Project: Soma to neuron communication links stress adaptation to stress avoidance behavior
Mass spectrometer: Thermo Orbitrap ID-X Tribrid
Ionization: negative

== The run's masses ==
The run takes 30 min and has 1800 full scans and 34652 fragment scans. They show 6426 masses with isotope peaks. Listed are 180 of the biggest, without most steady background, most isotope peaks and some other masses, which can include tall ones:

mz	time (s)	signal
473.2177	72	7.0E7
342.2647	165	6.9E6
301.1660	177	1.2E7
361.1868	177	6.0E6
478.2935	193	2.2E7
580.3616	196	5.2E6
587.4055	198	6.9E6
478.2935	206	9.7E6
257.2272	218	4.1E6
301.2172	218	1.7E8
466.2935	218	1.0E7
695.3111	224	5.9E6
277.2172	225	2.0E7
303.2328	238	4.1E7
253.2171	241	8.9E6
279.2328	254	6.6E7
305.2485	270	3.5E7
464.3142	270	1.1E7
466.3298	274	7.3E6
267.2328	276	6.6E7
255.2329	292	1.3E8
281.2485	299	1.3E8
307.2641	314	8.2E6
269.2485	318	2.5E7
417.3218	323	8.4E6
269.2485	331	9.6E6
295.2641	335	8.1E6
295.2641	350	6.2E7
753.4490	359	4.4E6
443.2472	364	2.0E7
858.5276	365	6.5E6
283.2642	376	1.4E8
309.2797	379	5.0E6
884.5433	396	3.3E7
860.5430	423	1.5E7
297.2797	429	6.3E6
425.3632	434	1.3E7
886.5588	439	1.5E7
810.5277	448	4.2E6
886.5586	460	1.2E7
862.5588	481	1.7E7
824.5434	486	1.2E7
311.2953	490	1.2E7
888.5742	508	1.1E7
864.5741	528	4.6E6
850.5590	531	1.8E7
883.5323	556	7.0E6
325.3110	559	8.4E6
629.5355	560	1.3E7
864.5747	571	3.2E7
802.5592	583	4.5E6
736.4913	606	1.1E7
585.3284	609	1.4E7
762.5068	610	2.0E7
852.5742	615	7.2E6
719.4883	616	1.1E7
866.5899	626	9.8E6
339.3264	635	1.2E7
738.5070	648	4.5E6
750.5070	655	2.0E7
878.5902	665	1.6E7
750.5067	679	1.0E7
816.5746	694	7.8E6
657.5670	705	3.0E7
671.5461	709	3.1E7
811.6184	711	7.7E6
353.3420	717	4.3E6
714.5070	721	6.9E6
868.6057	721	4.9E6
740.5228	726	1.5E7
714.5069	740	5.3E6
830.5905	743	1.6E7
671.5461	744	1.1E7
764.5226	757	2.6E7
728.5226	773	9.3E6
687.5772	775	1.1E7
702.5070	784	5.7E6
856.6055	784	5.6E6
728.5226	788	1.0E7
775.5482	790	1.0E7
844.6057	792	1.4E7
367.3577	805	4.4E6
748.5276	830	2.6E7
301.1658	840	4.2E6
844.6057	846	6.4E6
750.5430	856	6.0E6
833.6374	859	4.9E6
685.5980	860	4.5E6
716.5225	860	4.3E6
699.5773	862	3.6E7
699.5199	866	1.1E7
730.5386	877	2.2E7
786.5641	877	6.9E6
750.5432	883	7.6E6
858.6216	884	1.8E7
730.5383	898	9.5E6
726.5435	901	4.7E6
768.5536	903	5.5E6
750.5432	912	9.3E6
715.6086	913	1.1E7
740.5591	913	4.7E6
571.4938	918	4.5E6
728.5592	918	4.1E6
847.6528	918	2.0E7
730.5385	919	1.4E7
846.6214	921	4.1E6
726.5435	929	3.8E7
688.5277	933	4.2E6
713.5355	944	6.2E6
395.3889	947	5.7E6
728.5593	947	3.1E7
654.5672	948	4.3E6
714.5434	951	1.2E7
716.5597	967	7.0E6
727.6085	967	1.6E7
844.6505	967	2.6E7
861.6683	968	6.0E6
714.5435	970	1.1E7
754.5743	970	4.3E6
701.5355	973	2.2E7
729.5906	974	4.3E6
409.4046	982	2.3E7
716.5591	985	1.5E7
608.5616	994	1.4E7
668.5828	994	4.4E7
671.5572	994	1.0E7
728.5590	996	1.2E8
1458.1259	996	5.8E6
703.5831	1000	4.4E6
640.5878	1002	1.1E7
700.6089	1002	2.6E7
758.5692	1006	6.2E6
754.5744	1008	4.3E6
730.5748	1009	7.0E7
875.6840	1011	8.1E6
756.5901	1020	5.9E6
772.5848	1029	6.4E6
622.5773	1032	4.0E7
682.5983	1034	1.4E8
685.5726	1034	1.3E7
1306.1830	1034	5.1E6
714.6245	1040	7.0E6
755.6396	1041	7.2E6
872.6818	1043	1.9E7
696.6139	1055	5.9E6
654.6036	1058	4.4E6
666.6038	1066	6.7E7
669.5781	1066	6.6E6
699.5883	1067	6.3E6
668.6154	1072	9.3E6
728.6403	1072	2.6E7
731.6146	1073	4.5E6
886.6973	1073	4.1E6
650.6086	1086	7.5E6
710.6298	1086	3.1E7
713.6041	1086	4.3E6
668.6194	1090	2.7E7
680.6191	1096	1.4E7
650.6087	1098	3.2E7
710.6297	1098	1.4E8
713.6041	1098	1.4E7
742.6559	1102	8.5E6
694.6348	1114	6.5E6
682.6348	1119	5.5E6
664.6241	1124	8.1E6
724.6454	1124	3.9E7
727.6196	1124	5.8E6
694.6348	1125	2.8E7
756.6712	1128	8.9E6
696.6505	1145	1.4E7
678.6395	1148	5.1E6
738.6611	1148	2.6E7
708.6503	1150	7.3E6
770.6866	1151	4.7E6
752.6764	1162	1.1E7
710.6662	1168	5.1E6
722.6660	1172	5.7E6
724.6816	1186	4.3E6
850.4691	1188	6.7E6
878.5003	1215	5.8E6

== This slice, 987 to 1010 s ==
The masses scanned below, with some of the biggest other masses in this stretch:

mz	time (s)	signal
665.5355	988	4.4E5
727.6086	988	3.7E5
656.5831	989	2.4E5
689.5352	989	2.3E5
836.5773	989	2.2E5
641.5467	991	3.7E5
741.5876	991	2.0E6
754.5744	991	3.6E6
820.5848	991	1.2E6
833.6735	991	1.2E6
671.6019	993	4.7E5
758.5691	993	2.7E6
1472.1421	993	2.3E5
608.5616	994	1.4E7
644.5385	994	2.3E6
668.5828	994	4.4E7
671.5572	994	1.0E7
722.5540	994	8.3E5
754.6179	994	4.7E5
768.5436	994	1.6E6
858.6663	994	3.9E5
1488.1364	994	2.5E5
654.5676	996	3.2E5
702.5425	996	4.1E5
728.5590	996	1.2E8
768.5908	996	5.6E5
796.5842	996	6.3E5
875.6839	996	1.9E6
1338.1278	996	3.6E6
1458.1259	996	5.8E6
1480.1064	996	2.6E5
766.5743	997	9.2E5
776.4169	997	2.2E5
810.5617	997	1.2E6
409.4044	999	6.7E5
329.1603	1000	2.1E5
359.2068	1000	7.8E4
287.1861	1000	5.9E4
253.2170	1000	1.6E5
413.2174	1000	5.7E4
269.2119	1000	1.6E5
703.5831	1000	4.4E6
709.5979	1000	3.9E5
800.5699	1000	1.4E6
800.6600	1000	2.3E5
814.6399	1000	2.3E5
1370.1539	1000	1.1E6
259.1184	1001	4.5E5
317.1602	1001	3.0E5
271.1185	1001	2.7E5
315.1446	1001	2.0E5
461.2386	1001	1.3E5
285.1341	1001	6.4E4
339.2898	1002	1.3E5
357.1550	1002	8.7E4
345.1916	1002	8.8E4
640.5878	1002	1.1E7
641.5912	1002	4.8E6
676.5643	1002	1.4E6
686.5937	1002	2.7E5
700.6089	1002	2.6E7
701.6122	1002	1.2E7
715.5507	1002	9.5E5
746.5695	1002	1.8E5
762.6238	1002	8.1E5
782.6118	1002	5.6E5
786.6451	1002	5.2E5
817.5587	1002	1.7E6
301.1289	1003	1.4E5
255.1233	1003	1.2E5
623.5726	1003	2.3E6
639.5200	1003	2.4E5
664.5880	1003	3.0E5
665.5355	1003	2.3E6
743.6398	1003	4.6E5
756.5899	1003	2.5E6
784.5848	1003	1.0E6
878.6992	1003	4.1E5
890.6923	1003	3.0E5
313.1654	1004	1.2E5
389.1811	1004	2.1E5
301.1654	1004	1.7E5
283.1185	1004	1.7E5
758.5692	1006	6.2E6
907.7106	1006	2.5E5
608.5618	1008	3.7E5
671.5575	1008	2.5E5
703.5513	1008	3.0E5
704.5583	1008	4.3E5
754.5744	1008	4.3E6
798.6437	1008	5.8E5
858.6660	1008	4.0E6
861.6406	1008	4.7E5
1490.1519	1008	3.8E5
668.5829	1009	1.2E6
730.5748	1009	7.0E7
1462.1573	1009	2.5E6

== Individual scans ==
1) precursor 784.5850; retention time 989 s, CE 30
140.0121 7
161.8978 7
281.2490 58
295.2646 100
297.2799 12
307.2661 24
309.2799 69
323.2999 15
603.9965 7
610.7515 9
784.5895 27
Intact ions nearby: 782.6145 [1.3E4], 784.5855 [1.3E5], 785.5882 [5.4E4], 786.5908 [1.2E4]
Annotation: Fragments are those of a phosphatidylethanolamine. Mass fits PE 19:1_20:1, C44H84NO8P, as [M-H]-.
Peak assignments: m/z 784.5895 C44H83NO8P- (precursor) | m/z 309.2799 C20H37O2- | m/z 297.2799 C19H37O2- | m/z 295.2646 C19H35O2- | m/z 281.2490 C18H33O2- | m/z 140.0121 C2H7NO4P-

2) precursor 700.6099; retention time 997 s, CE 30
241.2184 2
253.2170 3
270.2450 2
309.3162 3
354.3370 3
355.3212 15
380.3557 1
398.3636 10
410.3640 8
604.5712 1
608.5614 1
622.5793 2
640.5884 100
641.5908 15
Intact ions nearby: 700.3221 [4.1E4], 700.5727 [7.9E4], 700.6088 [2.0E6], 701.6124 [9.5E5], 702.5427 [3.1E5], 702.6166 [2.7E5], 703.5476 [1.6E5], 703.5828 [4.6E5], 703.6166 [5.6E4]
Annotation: Lipid Cer 39:0;O4 (C39H79NO5, [M+CH3COO]-); chains and positions are not fixed. Estimated probability 0.96.
Peak assignments: m/z 640.5884 C39H78NO5- | m/z 410.3640 C25H48NO3- | m/z 398.3636 C24H48NO3- | m/z 355.3212 C22H43O3-

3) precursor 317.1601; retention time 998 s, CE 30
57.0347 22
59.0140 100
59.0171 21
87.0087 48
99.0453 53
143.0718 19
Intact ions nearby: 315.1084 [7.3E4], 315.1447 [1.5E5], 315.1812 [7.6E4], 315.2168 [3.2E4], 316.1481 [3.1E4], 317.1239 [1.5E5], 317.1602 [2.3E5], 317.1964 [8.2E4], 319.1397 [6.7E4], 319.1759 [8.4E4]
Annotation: Composition C15H25O7-; not identified further. Estimated probability 0.92.
Peak assignments: m/z 143.0718 C7H11O3- | m/z 99.0453 C5H7O2- | m/z 87.0087 C3H3O3- | m/z 59.0140 C2H3O2- | m/z 57.0347 C3H5O-

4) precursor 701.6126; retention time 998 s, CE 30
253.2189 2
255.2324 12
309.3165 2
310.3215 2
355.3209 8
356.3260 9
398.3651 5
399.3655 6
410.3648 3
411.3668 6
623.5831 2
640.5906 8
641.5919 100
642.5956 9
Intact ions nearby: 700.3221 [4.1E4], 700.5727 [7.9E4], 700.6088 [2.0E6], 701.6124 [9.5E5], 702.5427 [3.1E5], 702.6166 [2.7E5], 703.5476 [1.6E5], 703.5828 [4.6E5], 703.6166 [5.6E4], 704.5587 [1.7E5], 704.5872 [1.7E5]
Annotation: Composition C41H82NO7-; not identified further. The selected precursor is its M+1 isotope peak.

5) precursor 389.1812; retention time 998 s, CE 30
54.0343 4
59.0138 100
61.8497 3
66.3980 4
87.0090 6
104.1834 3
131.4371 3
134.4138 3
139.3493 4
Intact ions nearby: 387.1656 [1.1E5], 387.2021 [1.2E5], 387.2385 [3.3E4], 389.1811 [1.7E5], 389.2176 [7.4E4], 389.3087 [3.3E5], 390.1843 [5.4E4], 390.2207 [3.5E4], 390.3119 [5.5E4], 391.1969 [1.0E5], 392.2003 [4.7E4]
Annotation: Ion formula probably C18H29O9-. Estimated probability 0.88. The spectrum may be mixed.
Peak assignments: m/z 87.0090 C3H3O3- | m/z 59.0138 C2H3O2-

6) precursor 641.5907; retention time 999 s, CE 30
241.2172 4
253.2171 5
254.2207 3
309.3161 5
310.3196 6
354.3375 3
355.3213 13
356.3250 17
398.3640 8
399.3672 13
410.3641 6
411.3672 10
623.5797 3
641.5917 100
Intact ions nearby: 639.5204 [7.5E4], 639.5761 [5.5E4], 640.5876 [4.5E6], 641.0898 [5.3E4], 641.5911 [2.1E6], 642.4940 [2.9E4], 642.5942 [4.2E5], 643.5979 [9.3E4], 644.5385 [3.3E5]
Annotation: Composition C39H78NO5-; not identified further. The selected precursor is its M+1 isotope peak.

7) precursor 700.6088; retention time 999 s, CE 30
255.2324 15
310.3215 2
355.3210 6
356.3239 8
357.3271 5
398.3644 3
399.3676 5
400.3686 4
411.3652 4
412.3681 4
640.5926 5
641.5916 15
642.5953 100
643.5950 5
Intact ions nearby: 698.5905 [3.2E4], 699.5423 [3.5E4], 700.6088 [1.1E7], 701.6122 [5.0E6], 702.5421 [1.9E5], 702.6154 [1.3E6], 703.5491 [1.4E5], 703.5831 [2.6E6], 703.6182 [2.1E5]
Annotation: Ion formula probably C41H82NO7-. Some main peaks are unassigned, so the spectrum may be mixed.

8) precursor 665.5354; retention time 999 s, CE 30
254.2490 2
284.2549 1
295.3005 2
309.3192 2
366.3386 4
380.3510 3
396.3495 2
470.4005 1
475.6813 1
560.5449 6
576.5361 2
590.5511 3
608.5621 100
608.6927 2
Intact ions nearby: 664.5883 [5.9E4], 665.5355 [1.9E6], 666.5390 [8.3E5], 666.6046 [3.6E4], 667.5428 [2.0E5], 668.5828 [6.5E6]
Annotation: Reads as inorganic or metal-containing ion. Estimated probability 0.80.

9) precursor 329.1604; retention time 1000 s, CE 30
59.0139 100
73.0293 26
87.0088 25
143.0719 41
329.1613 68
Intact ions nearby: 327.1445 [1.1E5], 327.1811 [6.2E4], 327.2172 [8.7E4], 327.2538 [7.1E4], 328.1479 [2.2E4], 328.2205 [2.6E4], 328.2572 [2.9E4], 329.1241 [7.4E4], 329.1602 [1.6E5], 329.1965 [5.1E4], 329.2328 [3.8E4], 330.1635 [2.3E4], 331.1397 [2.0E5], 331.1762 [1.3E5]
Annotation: Ion formula probably C16H25O7-. A better scan would help confirm this. Estimated probability 0.89. The spectrum may be mixed.
Peak assignments: m/z 329.1613 C16H25O7- (precursor) | m/z 143.0719 C7H11O3- | m/z 87.0088 C3H3O3- | m/z 73.0293 C3H5O2- | m/z 59.0139 C2H3O2-

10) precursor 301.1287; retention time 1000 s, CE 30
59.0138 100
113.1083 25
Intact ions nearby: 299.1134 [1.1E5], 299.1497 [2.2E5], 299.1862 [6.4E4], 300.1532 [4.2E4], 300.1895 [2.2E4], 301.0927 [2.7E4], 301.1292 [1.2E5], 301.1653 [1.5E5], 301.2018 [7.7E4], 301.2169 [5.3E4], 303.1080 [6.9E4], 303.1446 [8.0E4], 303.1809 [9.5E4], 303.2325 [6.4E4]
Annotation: Ion formula probably C14H21O7-. A better scan would help confirm this. Estimated probability 0.89. The spectrum may be mixed.
Peak assignments: m/z 59.0138 C2H3O2-

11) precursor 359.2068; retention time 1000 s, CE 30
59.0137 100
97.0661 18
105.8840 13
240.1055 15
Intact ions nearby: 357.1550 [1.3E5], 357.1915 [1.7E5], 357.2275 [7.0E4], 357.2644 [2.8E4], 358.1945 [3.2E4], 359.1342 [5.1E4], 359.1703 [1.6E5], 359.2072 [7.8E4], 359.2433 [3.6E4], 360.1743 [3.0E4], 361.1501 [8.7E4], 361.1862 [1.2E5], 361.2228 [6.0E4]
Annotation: Composition C18H31O7-; not identified further. Estimated probability 0.92.
Peak assignments: m/z 97.0661 C6H9O- | m/z 59.0137 C2H3O2-

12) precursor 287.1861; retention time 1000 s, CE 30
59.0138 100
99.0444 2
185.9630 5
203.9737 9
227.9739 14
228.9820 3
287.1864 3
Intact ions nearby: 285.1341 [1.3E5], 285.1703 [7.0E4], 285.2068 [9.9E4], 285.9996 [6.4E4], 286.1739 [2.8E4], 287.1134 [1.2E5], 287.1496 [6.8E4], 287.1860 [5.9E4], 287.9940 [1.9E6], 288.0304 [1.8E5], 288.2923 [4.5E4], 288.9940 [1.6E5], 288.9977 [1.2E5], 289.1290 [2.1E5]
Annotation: Ion formula probably C15H27O5-. This ion alone may not settle the call. Estimated probability 0.61. The spectrum may be mixed.
Peak assignments: m/z 287.1864 C15H27O5- (precursor) | m/z 59.0138 C2H3O2-

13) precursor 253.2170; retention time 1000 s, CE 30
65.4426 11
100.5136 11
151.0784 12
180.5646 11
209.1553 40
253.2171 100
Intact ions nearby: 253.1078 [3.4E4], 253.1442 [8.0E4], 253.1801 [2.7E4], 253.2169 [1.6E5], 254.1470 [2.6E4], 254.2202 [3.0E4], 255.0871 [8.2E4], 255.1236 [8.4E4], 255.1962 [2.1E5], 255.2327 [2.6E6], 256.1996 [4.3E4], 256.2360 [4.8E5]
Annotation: C16H29O2-; most likely C16H30O2 as [M-H]-. No structure assigned.

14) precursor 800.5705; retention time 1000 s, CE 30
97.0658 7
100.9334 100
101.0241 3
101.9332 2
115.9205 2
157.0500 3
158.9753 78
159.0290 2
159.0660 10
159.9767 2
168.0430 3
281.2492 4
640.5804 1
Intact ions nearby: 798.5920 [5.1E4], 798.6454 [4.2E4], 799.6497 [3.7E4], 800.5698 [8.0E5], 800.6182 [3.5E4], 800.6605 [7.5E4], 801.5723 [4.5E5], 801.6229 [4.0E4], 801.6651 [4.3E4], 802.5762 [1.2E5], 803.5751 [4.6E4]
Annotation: Not annotated.

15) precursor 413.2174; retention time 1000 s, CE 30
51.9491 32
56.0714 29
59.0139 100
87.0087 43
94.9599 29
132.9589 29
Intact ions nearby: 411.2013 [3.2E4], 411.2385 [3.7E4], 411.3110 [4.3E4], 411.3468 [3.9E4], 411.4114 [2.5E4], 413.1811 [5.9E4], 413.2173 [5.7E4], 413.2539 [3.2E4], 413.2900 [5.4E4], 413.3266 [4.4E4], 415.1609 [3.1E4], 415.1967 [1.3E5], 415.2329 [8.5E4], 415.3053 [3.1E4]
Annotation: Ion formula probably C21H33O8-. Estimated probability 0.70. The spectrum may be mixed.
Peak assignments: m/z 87.0087 C3H3O3- | m/z 59.0139 C2H3O2-

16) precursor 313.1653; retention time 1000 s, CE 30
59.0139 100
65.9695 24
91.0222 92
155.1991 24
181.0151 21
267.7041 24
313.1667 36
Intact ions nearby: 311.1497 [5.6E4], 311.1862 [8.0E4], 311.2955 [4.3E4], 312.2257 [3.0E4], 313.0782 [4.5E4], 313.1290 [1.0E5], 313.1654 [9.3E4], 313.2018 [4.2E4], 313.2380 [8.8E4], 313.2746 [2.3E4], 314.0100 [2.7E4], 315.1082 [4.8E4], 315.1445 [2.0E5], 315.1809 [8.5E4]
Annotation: Ion formula probably C16H25O6-. A better scan would help confirm this. The spectrum may be mixed.

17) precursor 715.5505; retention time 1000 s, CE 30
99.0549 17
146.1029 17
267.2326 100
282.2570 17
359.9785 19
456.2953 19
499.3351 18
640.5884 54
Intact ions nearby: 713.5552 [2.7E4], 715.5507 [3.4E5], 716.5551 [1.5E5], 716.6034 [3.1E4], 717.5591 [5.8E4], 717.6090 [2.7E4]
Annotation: Ion formula probably C44H75O7-. A better scan would help confirm this. Some main peaks are unassigned, so the spectrum may be mixed.

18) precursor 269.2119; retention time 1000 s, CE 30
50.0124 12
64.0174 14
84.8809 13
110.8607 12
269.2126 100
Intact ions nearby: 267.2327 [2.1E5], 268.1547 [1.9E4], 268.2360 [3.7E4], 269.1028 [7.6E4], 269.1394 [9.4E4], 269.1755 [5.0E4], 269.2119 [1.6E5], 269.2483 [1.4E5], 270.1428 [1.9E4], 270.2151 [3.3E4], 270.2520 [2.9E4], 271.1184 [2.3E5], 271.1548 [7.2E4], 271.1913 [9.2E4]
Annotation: Composition C16H29O3-; not identified further. A better scan would help confirm this. The spectrum may be mixed.

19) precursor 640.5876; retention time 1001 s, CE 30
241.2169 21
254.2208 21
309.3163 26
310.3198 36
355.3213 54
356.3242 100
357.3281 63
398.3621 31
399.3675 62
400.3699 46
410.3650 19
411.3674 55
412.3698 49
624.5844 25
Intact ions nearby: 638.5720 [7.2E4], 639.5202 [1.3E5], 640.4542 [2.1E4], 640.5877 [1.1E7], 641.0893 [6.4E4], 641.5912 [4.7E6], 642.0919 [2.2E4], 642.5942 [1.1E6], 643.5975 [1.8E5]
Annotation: Appears at about the same time as scan 2, and the two masses fit one molecule, C39H79NO5, as [M+CH3COO]- there and [M-H]- here. So this ion is probably C39H78NO5-.

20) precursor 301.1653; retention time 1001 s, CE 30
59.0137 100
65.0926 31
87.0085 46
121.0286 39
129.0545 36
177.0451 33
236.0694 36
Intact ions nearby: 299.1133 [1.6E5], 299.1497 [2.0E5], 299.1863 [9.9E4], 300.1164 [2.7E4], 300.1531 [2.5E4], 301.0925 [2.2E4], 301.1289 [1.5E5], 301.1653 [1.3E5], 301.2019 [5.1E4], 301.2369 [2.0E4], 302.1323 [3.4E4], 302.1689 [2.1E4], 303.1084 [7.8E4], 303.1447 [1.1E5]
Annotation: Composition C15H25O6-; not identified further. Estimated probability 0.97.
Peak assignments: m/z 121.0286 C7H5O2- | m/z 87.0085 C3H3O3- | m/z 59.0137 C2H3O2-

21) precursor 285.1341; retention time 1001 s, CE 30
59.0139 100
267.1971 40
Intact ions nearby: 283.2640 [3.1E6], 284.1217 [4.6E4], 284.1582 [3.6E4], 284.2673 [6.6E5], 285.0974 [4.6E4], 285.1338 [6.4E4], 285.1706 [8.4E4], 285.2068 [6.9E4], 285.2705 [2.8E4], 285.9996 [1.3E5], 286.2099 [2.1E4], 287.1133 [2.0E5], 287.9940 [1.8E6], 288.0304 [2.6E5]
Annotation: Composition C14H21O6-; not identified further. A better scan would help confirm this. Estimated probability 0.96. The spectrum may be mixed.
Peak assignments: m/z 59.0139 C2H3O2-

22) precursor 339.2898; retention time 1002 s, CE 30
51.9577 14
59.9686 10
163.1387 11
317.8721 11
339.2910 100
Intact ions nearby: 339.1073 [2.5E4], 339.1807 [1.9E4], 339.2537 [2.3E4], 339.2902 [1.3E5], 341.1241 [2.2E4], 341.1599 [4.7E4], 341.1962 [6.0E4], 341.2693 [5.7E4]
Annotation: Ion formula probably C21H39O3-. A better scan would help confirm this.

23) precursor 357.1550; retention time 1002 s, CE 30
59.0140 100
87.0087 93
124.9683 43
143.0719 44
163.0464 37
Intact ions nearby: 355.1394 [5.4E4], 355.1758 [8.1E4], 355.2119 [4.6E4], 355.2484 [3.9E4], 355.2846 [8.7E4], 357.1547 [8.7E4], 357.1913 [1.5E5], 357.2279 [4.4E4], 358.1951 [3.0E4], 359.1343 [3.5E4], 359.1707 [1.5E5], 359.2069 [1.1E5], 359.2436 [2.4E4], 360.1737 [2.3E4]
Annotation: Composition C17H25O8-; not identified further. Estimated probability 0.90.
Peak assignments: m/z 143.0719 C7H11O3- | m/z 87.0087 C3H3O3- | m/z 59.0140 C2H3O2-

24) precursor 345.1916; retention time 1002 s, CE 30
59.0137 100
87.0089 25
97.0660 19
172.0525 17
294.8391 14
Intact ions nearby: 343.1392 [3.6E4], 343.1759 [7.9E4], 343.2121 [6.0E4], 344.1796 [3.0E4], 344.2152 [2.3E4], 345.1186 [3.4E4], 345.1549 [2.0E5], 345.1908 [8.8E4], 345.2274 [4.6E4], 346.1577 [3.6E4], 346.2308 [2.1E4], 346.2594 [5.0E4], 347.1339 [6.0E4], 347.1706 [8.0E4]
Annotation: Composition C17H29O7-; not identified further. A better scan would help confirm this. Estimated probability 0.95. The spectrum may be mixed.
Peak assignments: m/z 172.0525 C11H8O2-• | m/z 97.0660 C6H9O- | m/z 87.0089 C3H3O3- | m/z 59.0137 C2H3O2-

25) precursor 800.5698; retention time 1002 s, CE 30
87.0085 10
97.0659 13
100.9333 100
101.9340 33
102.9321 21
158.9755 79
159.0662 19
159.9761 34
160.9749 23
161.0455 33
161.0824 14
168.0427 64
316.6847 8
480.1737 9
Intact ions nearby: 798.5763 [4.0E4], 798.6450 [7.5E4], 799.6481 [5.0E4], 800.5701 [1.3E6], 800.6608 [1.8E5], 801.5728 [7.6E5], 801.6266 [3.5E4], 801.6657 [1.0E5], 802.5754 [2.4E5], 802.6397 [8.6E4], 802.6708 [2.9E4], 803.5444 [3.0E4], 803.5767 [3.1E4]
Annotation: Unassigned.

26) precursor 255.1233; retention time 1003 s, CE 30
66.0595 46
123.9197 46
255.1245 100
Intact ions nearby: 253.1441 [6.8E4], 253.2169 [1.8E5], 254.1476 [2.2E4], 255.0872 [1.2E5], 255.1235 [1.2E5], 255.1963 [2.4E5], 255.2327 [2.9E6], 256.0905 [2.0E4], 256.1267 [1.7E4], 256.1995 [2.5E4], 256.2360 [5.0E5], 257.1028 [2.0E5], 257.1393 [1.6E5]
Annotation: Ion formula probably C13H19O5-. This ion alone may not settle the call. The spectrum may be mixed.

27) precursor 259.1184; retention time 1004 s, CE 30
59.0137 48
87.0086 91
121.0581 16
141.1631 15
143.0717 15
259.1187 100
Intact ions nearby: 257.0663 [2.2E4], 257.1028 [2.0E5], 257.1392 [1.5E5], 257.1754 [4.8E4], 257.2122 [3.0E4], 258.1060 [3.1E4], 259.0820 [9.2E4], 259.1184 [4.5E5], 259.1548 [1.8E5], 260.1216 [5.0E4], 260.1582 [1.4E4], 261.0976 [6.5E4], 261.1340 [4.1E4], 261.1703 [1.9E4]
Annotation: Composition C12H19O6-; not identified further. Estimated probability 0.96.
Peak assignments: m/z 259.1187 C12H19O6- (precursor) | m/z 143.0717 C7H11O3- | m/z 87.0086 C3H3O3- | m/z 59.0137 C2H3O2-

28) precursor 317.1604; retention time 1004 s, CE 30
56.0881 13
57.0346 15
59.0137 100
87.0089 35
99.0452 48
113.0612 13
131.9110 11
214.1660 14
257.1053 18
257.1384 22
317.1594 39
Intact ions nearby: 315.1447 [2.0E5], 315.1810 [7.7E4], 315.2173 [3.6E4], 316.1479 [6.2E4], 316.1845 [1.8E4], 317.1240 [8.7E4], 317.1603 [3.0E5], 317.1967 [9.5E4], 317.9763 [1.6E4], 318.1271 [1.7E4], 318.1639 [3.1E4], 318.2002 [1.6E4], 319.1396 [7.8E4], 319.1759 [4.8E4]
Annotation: Composition C15H25O7-; not identified further. Estimated probability 0.92.
Peak assignments: m/z 317.1594 C15H25O7- (precursor) | m/z 257.1384 C13H21O5- | m/z 113.0612 C6H9O2- | m/z 99.0452 C5H7O2- | m/z 87.0089 C3H3O3- | m/z 59.0137 C2H3O2- | m/z 57.0346 C3H5O-

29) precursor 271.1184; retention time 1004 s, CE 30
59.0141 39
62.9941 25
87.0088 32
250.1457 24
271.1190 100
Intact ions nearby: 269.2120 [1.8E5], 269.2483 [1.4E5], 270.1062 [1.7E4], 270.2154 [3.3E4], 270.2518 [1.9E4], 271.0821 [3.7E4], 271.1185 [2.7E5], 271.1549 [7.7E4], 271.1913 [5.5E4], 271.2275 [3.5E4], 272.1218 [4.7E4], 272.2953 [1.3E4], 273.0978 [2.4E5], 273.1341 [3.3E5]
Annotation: Ion formula probably C13H19O6-. Estimated probability 0.67.
Peak assignments: m/z 271.1190 C13H19O6- (precursor) | m/z 87.0088 C3H3O3- | m/z 59.0141 C2H3O2-

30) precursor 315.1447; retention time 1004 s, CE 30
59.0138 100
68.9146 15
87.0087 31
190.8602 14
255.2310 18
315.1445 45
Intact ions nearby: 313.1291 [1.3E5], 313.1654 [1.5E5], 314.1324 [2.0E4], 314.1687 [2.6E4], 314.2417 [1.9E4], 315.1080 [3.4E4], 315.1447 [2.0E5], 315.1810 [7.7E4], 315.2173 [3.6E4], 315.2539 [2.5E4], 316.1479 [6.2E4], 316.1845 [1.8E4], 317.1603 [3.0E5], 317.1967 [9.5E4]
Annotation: Composition C15H23O7-; not identified further. A better scan would help confirm this. Estimated probability 0.93.
Peak assignments: m/z 315.1445 C15H23O7- (precursor) | m/z 87.0087 C3H3O3- | m/z 59.0138 C2H3O2-

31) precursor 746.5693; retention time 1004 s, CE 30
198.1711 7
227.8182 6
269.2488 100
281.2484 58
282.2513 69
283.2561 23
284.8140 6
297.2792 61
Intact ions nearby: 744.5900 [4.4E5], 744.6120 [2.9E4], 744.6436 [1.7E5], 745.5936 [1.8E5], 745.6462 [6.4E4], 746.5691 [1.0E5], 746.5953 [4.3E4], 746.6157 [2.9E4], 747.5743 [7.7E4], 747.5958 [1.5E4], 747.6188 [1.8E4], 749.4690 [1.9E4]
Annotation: Ion formula probably C41H81NO8P-. Estimated probability 0.86.
Peak assignments: m/z 297.2792 C19H37O2- | m/z 281.2484 C18H33O2- | m/z 269.2488 C17H33O2-

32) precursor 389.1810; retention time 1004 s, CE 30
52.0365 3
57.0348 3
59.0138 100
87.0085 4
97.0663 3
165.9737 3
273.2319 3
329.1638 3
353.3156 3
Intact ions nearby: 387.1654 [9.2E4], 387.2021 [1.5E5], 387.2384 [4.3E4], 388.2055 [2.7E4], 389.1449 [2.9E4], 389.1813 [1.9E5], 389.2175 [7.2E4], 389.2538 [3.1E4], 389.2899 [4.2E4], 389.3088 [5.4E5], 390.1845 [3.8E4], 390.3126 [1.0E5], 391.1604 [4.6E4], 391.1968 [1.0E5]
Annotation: Composition C18H29O9-; not identified further. Estimated probability 0.99.
Peak assignments: m/z 59.0138 C2H3O2-

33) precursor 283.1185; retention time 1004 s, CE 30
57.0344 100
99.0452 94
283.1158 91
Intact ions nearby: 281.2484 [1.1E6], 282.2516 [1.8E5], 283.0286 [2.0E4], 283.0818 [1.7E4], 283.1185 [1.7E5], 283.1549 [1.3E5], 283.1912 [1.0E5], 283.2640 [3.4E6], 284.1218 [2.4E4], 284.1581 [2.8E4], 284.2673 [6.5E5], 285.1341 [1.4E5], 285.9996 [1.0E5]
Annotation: Ion formula probably C14H19O6-. Estimated probability 0.59. The spectrum may be mixed.
Peak assignments: m/z 283.1158 C14H19O6- (precursor) | m/z 99.0452 C5H7O2- | m/z 57.0344 C3H5O-

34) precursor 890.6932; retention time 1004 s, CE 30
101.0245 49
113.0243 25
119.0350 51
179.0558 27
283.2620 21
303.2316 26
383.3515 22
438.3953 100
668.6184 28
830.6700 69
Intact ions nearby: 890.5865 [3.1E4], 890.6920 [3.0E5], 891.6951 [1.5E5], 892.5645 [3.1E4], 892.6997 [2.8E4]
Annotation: C49H96NO12-; most likely C47H93NO10 as [M+CH3COO]-. No structure assigned. Estimated probability 0.97.
Peak assignments: m/z 830.6700 C47H92NO10- | m/z 668.6184 C41H82NO5- | m/z 438.3953 C27H52NO3- | m/z 179.0558 C6H11O6- | m/z 119.0350 C4H7O4- | m/z 113.0243 C5H5O3- | m/z 101.0245 C4H5O3-

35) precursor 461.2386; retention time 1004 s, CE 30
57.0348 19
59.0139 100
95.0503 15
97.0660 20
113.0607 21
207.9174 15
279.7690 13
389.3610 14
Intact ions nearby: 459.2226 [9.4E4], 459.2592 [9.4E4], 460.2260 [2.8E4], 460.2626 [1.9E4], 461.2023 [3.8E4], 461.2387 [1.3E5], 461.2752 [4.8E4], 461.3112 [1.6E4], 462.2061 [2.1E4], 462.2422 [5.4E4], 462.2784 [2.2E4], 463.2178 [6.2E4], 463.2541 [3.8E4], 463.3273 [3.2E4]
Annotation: Ion formula probably C22H37O10-. Estimated probability 0.57.
Peak assignments: m/z 113.0607 C6H9O2- | m/z 97.0660 C6H9O- | m/z 95.0503 C6H7O- | m/z 59.0139 C2H3O2- | m/z 57.0348 C3H5O-

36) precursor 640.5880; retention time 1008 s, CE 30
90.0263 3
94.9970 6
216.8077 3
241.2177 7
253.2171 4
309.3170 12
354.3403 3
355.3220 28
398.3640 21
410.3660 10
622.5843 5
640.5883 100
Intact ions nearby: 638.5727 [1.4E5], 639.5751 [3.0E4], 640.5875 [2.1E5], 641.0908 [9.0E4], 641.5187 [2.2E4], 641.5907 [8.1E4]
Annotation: Appears at about the same time as scan 2, and the two masses fit one molecule, C39H79NO5, as [M+CH3COO]- there and [M-H]- here. Lipid Cer 39:0;O4 (C39H79NO5, [M-H]-); chains and positions are not fixed. Estimated probability 0.96.
Peak assignments: m/z 640.5883 C39H78NO5- (precursor) | m/z 398.3640 C24H48NO3- | m/z 355.3220 C22H43O3- | m/z 309.3170 C21H41O- | m/z 253.2171 C16H29O2- | m/z 241.2177 C15H29O2-

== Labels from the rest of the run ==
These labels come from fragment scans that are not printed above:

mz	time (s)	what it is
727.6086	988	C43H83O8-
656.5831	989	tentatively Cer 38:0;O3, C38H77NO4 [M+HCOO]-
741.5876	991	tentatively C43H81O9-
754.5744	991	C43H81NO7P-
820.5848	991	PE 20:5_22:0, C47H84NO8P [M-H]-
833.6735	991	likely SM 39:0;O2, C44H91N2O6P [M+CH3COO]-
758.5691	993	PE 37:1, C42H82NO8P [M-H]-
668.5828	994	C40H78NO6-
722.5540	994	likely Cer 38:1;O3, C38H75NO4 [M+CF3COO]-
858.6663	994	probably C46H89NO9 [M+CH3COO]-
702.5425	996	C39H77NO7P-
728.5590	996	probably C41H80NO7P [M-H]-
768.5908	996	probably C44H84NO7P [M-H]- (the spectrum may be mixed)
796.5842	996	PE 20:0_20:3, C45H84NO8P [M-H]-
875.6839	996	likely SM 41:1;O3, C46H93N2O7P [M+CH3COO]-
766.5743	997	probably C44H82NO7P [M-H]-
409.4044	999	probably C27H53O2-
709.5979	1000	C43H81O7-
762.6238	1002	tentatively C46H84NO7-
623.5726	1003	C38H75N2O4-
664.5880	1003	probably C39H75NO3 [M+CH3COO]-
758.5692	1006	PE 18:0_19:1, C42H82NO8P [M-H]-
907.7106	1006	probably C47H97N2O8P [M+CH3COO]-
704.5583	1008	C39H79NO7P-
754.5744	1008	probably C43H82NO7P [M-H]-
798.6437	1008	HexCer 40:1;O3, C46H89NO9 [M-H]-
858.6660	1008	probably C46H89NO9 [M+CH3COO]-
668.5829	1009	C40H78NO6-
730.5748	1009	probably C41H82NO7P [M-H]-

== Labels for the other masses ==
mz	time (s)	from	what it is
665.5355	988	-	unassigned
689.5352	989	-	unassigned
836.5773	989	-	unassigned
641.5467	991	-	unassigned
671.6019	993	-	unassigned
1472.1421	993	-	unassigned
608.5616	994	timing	probably [M-H]- of the molecule that gives 722.5540 (likely Cer 38:1;O3)
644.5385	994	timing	probably [M+Cl]- of the molecule that gives 722.5540 (likely Cer 38:1;O3)
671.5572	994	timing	probably [M+NO3]- of the molecule that gives 722.5540 (likely Cer 38:1;O3)
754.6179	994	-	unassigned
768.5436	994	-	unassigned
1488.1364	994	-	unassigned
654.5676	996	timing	probably [M+HCOO]- of the molecule that gives 722.5540 (likely Cer 38:1;O3)
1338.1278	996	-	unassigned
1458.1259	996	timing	probably [2M-H]- of the molecule that gives 728.5590 (C41H80NO7P)
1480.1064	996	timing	probably [2M+Na-2H]- of the molecule that gives 728.5590 (C41H80NO7P)
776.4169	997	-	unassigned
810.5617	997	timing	probably [M-H+CH3COONa]- of the molecule that gives 728.5590 (C41H80NO7P)
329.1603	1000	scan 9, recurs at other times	tentatively C16H25O7- (the spectrum may be mixed) (perhaps background, or a peak's tail)
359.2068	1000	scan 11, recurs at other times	C18H31O7- (perhaps background, or a peak's tail)
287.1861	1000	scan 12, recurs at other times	tentatively C15H27O5- (the spectrum may be mixed) (perhaps background, or a peak's tail)
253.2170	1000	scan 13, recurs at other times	probably C16H30O2 [M-H]- (perhaps background, or a peak's tail)
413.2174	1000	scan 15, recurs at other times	tentatively C21H33O8- (the spectrum may be mixed) (perhaps background, or a peak's tail)
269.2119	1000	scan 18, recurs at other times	probably C16H29O3- (the spectrum may be mixed) (perhaps background, or a peak's tail)
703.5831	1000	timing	probably [M+NO3]- of the molecule that gives 700.6089 (Cer 39:0;O4)
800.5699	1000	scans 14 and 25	unassigned
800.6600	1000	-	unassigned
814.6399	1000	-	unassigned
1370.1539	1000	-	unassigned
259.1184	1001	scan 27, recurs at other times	C12H19O6- (perhaps background, or a peak's tail)
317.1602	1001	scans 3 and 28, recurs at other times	C15H25O7- (perhaps background, or a peak's tail)
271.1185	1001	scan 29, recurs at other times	tentatively C13H19O6- (perhaps background, or a peak's tail)
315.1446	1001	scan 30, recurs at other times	probably C15H23O7- (perhaps background, or a peak's tail)
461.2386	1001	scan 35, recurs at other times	tentatively C22H37O10- (perhaps background, or a peak's tail)
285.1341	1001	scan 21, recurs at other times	probably C14H21O6- (the spectrum may be mixed) (perhaps background, or a peak's tail)
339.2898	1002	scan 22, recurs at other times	tentatively C21H39O3- (perhaps background, or a peak's tail)
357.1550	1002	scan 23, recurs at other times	C17H25O8- (perhaps background, or a peak's tail)
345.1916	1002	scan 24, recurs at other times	probably C17H29O7- (the spectrum may be mixed) (perhaps background, or a peak's tail)
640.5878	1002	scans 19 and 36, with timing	probably [M-H]- of the molecule that gives 700.6089 (Cer 39:0;O4)
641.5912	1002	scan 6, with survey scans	probably an isotope peak of 640.5878
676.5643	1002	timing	probably [M+Cl]- of the molecule that gives 700.6089 (Cer 39:0;O4)
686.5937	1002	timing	probably [M+HCOO]- of the molecule that gives 700.6089 (Cer 39:0;O4)
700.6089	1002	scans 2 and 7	Cer 39:0;O4, C39H79NO5 [M+CH3COO]-
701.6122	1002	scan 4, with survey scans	probably an isotope peak of 700.6089
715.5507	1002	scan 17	tentatively C44H75O7- (the spectrum may be mixed)
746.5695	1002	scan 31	tentatively C41H81NO8P-
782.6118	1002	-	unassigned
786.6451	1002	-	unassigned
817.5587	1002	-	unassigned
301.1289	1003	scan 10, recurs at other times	tentatively C14H21O7- (the spectrum may be mixed) (perhaps background, or a peak's tail)
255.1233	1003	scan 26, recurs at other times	tentatively C13H19O5- (the spectrum may be mixed) (perhaps background, or a peak's tail)
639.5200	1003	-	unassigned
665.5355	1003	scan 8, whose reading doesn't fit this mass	unassigned
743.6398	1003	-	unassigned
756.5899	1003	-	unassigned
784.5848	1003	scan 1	PE 19:1_20:1, C44H84NO8P [M-H]-
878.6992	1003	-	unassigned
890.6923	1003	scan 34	probably C47H93NO10 [M+CH3COO]-
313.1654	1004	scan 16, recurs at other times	tentatively C16H25O6- (the spectrum may be mixed) (perhaps background, or a peak's tail)
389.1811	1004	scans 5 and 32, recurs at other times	tentatively C18H29O9- (the spectrum may be mixed) (perhaps background, or a peak's tail)
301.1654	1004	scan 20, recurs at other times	C15H25O6- (perhaps background, or a peak's tail)
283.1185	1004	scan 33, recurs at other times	tentatively C14H19O6- (the spectrum may be mixed) (perhaps background, or a peak's tail)
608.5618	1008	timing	probably [M-H]- of the molecule that gives 668.5829 (C38H75NO4)
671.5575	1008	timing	probably [M+NO3]- of the molecule that gives 668.5829 (C38H75NO4)
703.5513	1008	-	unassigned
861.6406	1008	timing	probably [M+NO3]- of the molecule that gives 798.6437 (HexCer 40:1;O3)
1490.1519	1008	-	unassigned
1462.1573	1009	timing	probably [2M-H]- of the molecule that gives 730.5748 (C41H82NO7P)

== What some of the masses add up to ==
- At 994 s, 5 masses probably come from one molecule, likely Cer 38:1;O3 (C38H75NO4): 722.5540 [M+CF3COO]-, 608.5616 [M-H]-, 654.5676 [M+HCOO]-, 644.5385 [M+Cl]- and 671.5572 [M+NO3]-.
- At 996 s, 4 masses probably come from one molecule, C41H80NO7P: 728.5590 [M-H]-, 810.5617 [M-H+CH3COONa]-, 1458.1259 [2M-H]- and 1480.1064 [2M+Na-2H]-.
- At 1002 s, 5 masses probably come from one molecule, Cer 39:0;O4 (C39H79NO5): 700.6089 [M+CH3COO]-, 640.5878 [M-H]-, 686.5937 [M+HCOO]-, 676.5643 [M+Cl]- and 703.5831 [M+NO3]-.
- At 1008 s, 2 masses probably come from one molecule, HexCer 40:1;O3 (C46H89NO9): 798.6437 [M-H]- and 861.6406 [M+NO3]-.
- At 1009 s, 2 masses probably come from one molecule, C41H82NO7P: 730.5748 [M-H]- and 1462.1573 [2M-H]-.
- At 1009 s, 3 masses probably come from one molecule, C38H75NO4: 668.5829 [M+CH3COO]-, 608.5618 [M-H]- and 671.5575 [M+NO3]-.